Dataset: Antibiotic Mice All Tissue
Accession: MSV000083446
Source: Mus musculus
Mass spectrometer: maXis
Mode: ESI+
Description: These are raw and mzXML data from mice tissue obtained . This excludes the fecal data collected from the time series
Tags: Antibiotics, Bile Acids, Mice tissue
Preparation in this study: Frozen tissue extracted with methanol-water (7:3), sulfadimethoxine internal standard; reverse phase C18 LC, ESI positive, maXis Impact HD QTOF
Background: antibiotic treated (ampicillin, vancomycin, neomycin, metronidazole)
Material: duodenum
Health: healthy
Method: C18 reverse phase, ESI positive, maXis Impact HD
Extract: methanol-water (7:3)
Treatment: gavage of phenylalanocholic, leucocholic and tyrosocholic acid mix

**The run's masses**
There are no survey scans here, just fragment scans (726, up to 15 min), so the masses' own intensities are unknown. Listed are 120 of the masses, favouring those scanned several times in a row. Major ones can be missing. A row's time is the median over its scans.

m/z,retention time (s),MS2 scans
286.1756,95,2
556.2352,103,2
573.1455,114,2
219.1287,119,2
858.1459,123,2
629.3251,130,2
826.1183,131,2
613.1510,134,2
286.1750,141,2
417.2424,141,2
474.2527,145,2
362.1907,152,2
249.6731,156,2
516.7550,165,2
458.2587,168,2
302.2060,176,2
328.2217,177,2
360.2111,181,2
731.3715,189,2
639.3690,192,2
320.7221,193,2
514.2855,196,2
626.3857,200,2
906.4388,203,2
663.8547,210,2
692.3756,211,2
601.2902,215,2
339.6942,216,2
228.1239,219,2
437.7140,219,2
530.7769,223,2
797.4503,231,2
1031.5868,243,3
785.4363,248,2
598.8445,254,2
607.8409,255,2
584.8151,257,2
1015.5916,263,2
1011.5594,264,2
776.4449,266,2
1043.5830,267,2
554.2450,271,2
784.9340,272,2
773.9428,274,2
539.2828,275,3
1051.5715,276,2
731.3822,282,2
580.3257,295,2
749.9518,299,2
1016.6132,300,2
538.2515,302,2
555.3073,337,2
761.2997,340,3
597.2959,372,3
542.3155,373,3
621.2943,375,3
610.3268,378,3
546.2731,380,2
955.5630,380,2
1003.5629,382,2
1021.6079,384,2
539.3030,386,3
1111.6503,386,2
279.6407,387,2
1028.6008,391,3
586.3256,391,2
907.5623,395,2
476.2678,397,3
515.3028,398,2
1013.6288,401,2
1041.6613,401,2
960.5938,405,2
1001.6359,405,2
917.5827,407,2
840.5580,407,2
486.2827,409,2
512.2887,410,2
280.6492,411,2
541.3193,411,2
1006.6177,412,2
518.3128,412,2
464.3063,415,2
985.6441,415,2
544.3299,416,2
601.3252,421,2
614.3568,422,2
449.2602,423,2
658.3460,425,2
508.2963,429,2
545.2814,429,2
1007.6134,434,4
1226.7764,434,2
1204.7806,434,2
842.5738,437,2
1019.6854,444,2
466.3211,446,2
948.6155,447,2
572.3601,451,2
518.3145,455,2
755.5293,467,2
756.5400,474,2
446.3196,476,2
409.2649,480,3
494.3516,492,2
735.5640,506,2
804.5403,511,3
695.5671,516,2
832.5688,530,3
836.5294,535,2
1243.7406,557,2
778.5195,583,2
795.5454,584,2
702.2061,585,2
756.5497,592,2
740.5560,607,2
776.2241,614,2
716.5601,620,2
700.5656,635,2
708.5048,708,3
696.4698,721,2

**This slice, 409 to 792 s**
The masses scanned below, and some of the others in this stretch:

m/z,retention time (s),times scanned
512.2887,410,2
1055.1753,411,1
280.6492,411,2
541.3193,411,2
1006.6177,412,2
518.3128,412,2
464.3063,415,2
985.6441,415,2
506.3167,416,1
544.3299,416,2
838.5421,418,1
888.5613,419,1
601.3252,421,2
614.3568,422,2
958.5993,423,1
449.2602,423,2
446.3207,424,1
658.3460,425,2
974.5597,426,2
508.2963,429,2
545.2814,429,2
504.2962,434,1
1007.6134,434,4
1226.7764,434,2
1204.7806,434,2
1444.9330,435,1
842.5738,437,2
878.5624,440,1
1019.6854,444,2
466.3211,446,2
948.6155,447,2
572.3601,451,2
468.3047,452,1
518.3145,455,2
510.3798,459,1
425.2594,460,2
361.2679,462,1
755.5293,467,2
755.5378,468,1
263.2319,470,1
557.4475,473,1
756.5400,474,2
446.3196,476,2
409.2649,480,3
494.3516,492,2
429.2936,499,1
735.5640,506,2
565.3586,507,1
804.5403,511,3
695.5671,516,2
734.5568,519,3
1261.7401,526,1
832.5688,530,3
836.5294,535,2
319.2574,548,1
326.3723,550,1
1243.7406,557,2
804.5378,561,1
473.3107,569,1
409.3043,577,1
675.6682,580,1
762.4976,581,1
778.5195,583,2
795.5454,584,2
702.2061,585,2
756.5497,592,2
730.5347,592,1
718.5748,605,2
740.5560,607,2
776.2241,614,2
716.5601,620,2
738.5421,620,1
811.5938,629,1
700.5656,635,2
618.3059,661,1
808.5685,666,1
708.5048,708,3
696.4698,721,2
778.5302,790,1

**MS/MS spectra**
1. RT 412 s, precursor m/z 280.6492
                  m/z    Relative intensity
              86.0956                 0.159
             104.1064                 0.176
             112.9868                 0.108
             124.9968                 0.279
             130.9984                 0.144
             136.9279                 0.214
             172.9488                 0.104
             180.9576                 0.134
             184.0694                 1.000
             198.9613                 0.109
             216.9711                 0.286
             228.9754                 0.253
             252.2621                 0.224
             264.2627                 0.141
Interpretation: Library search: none. Formula: undetermined.

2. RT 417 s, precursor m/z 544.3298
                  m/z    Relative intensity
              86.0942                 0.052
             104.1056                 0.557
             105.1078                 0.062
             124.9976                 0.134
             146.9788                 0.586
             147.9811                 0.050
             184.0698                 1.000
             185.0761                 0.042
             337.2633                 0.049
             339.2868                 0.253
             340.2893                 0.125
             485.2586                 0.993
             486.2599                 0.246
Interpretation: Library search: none. Formula: undetermined. Losses from the precursor: C3H9N to 485.2586. By mass alone: 104.1056 C5H14NO+. Possible markers: 104.1056 (choline).

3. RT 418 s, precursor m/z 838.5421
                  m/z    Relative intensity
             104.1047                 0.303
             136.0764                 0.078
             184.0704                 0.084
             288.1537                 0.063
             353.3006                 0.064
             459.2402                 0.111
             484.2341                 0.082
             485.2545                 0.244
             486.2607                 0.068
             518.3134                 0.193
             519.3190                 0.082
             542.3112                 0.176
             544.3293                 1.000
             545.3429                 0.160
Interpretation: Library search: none. Formula: undetermined. By mass alone: 136.0764 C8H10NO+.

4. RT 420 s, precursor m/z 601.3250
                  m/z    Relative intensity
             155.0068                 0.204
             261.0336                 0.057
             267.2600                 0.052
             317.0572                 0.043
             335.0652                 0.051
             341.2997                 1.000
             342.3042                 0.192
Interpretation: Tentative composition C32H51NaO7P+. This ion alone may not settle the call.

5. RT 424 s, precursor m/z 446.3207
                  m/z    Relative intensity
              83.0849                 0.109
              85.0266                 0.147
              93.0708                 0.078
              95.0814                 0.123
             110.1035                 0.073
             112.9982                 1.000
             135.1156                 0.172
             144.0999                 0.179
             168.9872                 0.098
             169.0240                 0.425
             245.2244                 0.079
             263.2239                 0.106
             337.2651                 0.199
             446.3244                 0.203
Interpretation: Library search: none. Formula: undetermined. By mass alone: 93.0708 C7H9+, 83.0849 C6H11+.

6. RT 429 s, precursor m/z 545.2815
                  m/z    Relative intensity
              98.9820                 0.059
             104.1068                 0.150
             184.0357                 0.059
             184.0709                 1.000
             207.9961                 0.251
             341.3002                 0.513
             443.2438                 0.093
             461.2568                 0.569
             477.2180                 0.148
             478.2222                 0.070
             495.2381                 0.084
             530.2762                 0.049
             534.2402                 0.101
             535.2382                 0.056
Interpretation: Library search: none. Formula: undetermined. Losses from the precursor: C5H8 to 477.2180. By mass alone: 104.1068 C5H14NO+.

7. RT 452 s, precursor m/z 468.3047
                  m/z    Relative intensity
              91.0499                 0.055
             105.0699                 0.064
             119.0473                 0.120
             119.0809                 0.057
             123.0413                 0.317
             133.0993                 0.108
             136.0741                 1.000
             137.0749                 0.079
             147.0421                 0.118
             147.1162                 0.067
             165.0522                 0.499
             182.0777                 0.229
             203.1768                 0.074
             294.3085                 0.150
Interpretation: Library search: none. Formula: undetermined. By mass alone: 147.1162 C11H15+, 119.0809 C4H11N2O2+, 105.0699 C8H9+.

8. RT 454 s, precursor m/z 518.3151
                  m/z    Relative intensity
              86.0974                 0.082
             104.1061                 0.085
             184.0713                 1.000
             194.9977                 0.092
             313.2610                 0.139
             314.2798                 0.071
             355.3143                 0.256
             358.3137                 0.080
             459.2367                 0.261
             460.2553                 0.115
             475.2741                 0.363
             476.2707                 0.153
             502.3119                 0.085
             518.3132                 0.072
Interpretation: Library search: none. Formula: undetermined. Losses from the precursor: C3H6 to 476.2707. By mass alone: 104.1061 C5H14NO+, 86.0974 C5H12N+.

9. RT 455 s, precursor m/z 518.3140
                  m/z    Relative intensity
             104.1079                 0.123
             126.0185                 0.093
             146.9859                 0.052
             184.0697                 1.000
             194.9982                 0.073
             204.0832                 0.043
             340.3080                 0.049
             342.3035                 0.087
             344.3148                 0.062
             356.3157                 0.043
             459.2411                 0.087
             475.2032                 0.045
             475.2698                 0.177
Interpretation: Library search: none. Formula: undetermined. By mass alone: 126.0185 C5H4NO3+, 104.1079 C5H14NO+.

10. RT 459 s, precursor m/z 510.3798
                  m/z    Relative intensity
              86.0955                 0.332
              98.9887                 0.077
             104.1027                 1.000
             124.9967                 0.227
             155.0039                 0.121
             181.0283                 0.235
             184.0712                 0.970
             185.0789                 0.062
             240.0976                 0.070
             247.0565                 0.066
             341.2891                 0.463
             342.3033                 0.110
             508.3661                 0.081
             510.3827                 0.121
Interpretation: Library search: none. Formula: undetermined. By mass alone: 86.0955 C5H12N+.

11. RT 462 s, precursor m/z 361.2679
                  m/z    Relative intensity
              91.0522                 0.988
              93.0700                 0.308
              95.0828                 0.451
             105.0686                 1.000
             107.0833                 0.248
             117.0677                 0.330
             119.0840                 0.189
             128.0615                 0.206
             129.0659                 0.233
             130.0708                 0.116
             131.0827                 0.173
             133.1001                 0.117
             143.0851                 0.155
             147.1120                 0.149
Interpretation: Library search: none. Formula: undetermined. By mass alone: 147.1120 C6H15N2O2+, 143.0851 C11H11+, 93.0700 C7H9+.

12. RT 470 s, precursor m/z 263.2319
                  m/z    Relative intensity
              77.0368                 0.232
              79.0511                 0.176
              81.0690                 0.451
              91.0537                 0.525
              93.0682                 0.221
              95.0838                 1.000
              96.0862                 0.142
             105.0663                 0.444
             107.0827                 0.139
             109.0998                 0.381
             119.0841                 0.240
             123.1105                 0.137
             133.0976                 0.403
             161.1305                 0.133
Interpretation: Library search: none. Formula: undetermined.

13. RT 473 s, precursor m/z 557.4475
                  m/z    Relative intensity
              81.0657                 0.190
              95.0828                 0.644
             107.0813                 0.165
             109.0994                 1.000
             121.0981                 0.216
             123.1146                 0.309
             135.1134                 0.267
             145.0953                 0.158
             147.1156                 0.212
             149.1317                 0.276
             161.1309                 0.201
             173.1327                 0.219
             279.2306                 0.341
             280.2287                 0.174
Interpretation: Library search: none. Formula: undetermined. By mass alone: 173.1327 C13H17+, 149.1317 C11H17+.

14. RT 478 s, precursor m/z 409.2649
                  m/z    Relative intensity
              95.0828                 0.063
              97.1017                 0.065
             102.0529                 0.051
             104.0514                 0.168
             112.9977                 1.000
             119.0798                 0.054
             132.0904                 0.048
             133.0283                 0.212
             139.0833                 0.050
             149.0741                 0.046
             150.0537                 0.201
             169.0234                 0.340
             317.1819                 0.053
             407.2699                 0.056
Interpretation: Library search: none. Formula: undetermined. By mass alone: 169.0234 C6H5N2O4+, 97.1017 C7H13+.

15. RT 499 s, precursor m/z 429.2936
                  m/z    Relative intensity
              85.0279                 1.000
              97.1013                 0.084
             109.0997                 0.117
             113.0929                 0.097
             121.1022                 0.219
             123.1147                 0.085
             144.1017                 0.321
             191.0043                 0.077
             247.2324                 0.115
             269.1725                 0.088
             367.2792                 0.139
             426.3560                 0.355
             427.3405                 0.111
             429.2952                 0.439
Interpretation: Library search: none. Formula: undetermined. By mass alone: 97.1013 C7H13+, 85.0279 C4H5O2+.

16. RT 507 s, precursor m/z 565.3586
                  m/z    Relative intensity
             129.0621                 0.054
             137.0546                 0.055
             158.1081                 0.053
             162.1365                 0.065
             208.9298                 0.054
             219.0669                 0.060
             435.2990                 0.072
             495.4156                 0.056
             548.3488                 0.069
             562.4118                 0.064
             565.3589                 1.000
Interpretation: Likely formula C29H54N2O5S ([M+Na]+, ion C29H54N2NaO5S+). This ion alone may not settle the call. Estimated probability 0.81.
Assigned peaks:
  129.0621 C3H10N2NaO2+
  137.0546 C3H9N2O4+
  158.1081 C12H14+•
  565.3589 C29H54N2NaO5S+ precursor

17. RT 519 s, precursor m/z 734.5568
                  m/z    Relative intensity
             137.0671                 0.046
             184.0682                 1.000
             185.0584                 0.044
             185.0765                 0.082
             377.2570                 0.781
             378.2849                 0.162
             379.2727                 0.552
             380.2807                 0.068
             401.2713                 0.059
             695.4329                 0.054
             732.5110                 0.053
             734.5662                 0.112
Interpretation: Tentative composition C43H76NO8+. Estimated probability 0.60.
Assigned peaks:
  185.0584 C12H9O2+
  377.2570 C22H35NO4+•
  378.2849 C19H40NO6+
  379.2727 C22H37NO4+•
  380.2807 C22H38NO4+

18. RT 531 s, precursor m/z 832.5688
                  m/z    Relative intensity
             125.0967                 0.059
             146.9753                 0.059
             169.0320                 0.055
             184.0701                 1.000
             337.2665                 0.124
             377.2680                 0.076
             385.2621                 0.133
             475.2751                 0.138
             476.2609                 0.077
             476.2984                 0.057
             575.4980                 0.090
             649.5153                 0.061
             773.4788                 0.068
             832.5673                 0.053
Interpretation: Tentative composition C44H83NO11P+.

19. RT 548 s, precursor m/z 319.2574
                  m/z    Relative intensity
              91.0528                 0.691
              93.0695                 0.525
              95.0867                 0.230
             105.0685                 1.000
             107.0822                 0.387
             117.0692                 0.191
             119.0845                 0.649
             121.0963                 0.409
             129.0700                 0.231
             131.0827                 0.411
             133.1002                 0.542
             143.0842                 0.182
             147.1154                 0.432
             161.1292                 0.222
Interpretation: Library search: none. Formula: undetermined. By mass alone: 121.0963 C4H13N2O2+, 117.0692 C9H9+, 93.0695 C7H9+.

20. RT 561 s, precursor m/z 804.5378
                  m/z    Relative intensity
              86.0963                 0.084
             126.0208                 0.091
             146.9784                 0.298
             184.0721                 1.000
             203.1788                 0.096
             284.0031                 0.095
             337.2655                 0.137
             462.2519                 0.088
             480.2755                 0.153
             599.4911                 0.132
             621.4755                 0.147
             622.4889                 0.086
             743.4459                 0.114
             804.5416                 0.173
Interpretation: Tentatively CCCCCCCCCCCCCCCC(=O)OCC(COP(=O)([O-])OCC[N+](C)(C)C)OC(=O)CC=CCC1C(O)CC(O)C1C=CC(O)CCCCC or a related isomer (C42H78NO11P, [M+H]+). Estimated probability 0.50. Class: Glycerophospholipids.
Assigned peaks:
  86.0963 C5H12N+
  146.9784 C3HNO6+•
  184.0721 C5H15NO4P+
  203.1788 C15H23+
  804.5416 C42H79NO11P+ precursor

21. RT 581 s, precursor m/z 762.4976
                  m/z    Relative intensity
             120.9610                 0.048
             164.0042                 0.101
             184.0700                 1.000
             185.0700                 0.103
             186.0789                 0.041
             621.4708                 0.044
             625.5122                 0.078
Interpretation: Tentative composition C41H74NNaO8P+. Estimated probability 0.87. Class: Glycerophospholipids.
Assigned peaks:
  625.5122 C39H70NaO4+ loss of C2H4NO4P

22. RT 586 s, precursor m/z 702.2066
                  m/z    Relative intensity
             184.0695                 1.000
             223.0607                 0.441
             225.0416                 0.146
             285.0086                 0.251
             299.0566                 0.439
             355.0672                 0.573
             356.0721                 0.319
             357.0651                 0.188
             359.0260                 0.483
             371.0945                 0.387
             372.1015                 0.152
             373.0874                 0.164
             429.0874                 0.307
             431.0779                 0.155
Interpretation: Reads as siloxane background ion. Estimated probability 0.95.

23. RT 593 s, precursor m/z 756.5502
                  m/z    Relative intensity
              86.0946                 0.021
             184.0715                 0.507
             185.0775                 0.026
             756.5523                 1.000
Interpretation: Fragments are those of a phosphatidylcholine. Mass fits PC 34:3, C42H78NO8P, as [M+H]+.
Assigned peaks:
  184.0715 C5H15NO4P+
  756.5523 C42H79NO8P+ precursor

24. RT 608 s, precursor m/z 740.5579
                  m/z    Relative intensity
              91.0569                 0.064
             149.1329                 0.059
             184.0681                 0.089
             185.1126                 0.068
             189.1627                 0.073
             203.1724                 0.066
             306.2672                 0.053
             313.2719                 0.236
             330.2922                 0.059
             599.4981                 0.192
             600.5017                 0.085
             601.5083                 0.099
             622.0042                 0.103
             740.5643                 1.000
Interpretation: Probably HexCer 34:0;O3, C40H79NO9, as [M+Na]+. This ion alone may not settle the call. Estimated probability 0.85.
Assigned peaks:
  149.1329 C11H17+
  189.1627 C14H21+
  313.2719 C19H37O3+
  330.2922 C23H38O+•
  601.5083 C38H67NO4+•
  740.5643 C40H79NNaO9+ precursor

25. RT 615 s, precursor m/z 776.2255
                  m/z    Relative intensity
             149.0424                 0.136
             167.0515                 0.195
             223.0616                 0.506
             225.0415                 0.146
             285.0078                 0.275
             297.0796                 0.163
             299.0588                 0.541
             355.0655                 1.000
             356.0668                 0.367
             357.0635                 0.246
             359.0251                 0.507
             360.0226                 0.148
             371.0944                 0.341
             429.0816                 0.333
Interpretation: Reads as siloxane background ion. Estimated probability 0.95.

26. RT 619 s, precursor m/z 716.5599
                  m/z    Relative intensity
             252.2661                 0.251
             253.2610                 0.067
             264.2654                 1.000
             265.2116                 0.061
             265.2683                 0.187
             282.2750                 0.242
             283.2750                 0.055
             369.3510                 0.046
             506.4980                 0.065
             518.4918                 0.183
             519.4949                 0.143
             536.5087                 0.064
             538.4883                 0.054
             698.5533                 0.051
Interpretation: Ion formula C40H78NO9+; adduct and structure open. A better scan would help confirm this. Much of the strong signal is not assigned to this ion.

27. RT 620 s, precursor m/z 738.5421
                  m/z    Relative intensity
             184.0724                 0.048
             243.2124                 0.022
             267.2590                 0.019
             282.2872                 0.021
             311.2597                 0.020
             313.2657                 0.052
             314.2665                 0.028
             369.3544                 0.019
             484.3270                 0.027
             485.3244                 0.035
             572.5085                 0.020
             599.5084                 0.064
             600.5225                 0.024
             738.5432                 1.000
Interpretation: Lipid: PC O-34:5 (C42H76NO7P, [M+H]+).
Assigned peaks:
  184.0724 C5H15NO4P+
  314.2665 C18H36NO3+
  485.3244 C26H48NO5P+•
  738.5432 C42H77NO7P+ precursor

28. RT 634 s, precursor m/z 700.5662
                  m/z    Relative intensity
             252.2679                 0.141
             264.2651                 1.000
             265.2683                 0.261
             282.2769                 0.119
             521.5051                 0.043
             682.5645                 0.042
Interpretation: Ion formula C40H78NO8+; adduct and structure open. A better scan would help confirm this. Much of the strong signal is not assigned to this ion.

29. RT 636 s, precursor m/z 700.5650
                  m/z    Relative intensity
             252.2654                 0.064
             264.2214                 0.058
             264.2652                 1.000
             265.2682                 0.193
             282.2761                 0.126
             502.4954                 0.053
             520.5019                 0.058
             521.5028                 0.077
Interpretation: Tentative composition C40H78NO8+. A better scan would help confirm this. Much of the strong signal is not assigned to this ion.

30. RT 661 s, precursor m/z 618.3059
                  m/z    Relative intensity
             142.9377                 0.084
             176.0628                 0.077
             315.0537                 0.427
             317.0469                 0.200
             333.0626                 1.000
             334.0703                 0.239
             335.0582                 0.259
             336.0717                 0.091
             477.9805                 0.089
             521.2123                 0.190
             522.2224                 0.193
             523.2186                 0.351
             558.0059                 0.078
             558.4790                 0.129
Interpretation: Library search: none. Ranked ion formulas (unconfirmed): C36H44NO8+ 0.11.

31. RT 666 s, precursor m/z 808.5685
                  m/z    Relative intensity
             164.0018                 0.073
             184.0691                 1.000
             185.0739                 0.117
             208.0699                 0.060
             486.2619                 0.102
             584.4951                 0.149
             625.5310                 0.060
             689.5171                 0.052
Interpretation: Tentative composition C42H83NO11P+.

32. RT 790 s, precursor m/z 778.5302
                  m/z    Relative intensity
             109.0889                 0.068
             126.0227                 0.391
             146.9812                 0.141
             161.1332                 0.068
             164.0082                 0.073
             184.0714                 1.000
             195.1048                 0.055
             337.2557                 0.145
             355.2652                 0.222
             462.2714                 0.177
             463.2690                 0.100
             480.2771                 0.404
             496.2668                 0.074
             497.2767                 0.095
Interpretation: Tentative composition C44H77NO8P+. A better scan would help confirm this. Estimated probability 0.68.
Assigned peaks:
  161.1332 C12H17+
  355.2652 C24H35O2+

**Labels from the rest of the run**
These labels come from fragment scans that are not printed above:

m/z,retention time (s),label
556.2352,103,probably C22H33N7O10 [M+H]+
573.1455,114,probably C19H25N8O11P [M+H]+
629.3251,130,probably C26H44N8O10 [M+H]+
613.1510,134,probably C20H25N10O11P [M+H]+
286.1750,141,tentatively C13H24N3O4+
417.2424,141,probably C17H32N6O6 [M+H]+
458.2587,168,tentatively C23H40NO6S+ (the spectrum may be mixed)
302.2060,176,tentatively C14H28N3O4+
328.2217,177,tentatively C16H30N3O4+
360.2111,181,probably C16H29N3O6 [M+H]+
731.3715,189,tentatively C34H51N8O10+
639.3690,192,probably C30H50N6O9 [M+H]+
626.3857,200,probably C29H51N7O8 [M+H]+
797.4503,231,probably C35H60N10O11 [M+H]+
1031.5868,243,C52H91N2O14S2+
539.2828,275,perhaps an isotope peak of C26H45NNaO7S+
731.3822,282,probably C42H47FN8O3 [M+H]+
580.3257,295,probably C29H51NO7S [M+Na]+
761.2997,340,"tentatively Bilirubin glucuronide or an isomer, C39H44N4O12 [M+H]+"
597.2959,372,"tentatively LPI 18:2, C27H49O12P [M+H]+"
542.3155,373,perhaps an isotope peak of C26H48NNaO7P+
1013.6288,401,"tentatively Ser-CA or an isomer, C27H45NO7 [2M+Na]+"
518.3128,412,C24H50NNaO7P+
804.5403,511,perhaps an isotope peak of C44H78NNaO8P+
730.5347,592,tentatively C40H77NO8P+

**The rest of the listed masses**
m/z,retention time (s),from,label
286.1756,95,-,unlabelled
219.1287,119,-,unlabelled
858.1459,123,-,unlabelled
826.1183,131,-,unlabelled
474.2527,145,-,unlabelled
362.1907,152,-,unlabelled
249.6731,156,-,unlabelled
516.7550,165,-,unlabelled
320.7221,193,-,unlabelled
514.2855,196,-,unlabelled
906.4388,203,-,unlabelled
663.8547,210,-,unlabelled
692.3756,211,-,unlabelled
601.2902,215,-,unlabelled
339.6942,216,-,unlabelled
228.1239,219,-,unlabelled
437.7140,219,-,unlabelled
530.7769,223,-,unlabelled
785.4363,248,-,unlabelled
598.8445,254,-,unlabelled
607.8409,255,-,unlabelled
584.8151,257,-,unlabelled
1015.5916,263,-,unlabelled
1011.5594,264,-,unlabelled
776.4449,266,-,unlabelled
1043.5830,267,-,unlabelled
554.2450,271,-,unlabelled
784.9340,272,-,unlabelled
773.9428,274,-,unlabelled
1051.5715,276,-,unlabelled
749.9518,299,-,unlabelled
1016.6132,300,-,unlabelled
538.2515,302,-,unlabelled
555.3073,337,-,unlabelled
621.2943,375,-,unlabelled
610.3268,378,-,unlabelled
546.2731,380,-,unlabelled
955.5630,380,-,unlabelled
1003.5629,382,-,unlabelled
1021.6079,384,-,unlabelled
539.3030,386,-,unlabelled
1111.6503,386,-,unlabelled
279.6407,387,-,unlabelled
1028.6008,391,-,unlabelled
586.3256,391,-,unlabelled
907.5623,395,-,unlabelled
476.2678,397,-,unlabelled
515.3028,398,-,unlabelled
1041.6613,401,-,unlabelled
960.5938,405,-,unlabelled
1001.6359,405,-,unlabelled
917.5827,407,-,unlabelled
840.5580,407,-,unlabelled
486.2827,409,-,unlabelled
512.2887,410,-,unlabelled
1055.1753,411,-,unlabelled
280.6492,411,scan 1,unlabelled
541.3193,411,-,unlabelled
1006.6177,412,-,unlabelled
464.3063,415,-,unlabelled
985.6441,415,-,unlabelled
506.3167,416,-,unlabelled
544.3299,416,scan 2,unlabelled
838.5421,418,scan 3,unlabelled
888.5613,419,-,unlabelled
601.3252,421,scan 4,tentatively C32H51NaO7P+
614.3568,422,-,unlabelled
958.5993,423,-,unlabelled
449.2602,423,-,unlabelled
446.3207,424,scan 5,unlabelled
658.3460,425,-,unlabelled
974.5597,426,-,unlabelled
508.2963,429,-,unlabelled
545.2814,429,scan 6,unlabelled
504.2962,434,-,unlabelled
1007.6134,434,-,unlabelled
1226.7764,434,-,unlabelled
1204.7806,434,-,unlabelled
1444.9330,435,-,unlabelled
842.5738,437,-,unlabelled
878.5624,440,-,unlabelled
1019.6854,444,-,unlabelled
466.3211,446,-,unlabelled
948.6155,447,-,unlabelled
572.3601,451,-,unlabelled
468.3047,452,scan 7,unlabelled
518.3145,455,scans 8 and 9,unlabelled
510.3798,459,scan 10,unlabelled
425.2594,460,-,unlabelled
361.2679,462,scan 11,unlabelled
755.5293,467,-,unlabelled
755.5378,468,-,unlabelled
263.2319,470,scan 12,unlabelled
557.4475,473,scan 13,unlabelled
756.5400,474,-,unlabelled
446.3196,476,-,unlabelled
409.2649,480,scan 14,unlabelled
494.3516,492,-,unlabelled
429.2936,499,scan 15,unlabelled
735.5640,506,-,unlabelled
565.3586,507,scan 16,probably C29H54N2O5S [M+Na]+
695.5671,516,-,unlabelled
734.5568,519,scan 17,tentatively C43H76NO8+
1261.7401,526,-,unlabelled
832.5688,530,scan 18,tentatively C44H83NO11P+
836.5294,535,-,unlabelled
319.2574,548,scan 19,unlabelled
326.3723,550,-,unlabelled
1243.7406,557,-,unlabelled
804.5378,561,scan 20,"tentatively CCCCCCCCCCCCCCCC(=O)OCC(COP(=O)([O-])OCC[N+](C)(C)C)OC(=O)CC=CCC1C(O)CC(O)C1C=CC(O)CCCCC or an isomer, C42H78NO11P [M+H]+"
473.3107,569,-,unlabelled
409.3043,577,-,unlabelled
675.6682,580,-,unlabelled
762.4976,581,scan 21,tentatively C41H74NNaO8P+
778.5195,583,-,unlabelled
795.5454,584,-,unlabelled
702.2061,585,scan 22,probably a siloxane background ion
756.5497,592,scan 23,"PC 34:3, C42H78NO8P [M+H]+"
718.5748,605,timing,probably [M+H]+ of the molecule that gives 740.5560 (likely HexCer 34:0;O3)
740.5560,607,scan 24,"likely HexCer 34:0;O3, C40H79NO9 [M+Na]+"
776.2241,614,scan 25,probably a siloxane background ion
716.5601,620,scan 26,probably C40H78NO9+ (the spectrum may be mixed)
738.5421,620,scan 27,"PC O-34:5, C42H76NO7P [M+H]+"
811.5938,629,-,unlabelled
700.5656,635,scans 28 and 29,probably C40H78NO8+ (the spectrum may be mixed)
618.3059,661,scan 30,unlabelled
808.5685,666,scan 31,tentatively C42H83NO11P+
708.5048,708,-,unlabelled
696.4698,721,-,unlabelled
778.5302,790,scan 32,tentatively C44H77NO8P+

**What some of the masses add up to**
- At 607 s, 2 masses probably come from one molecule, likely HexCer 34:0;O3 (C40H79NO9): 740.5560 [M+Na]+ and 718.5748 [M+H]+.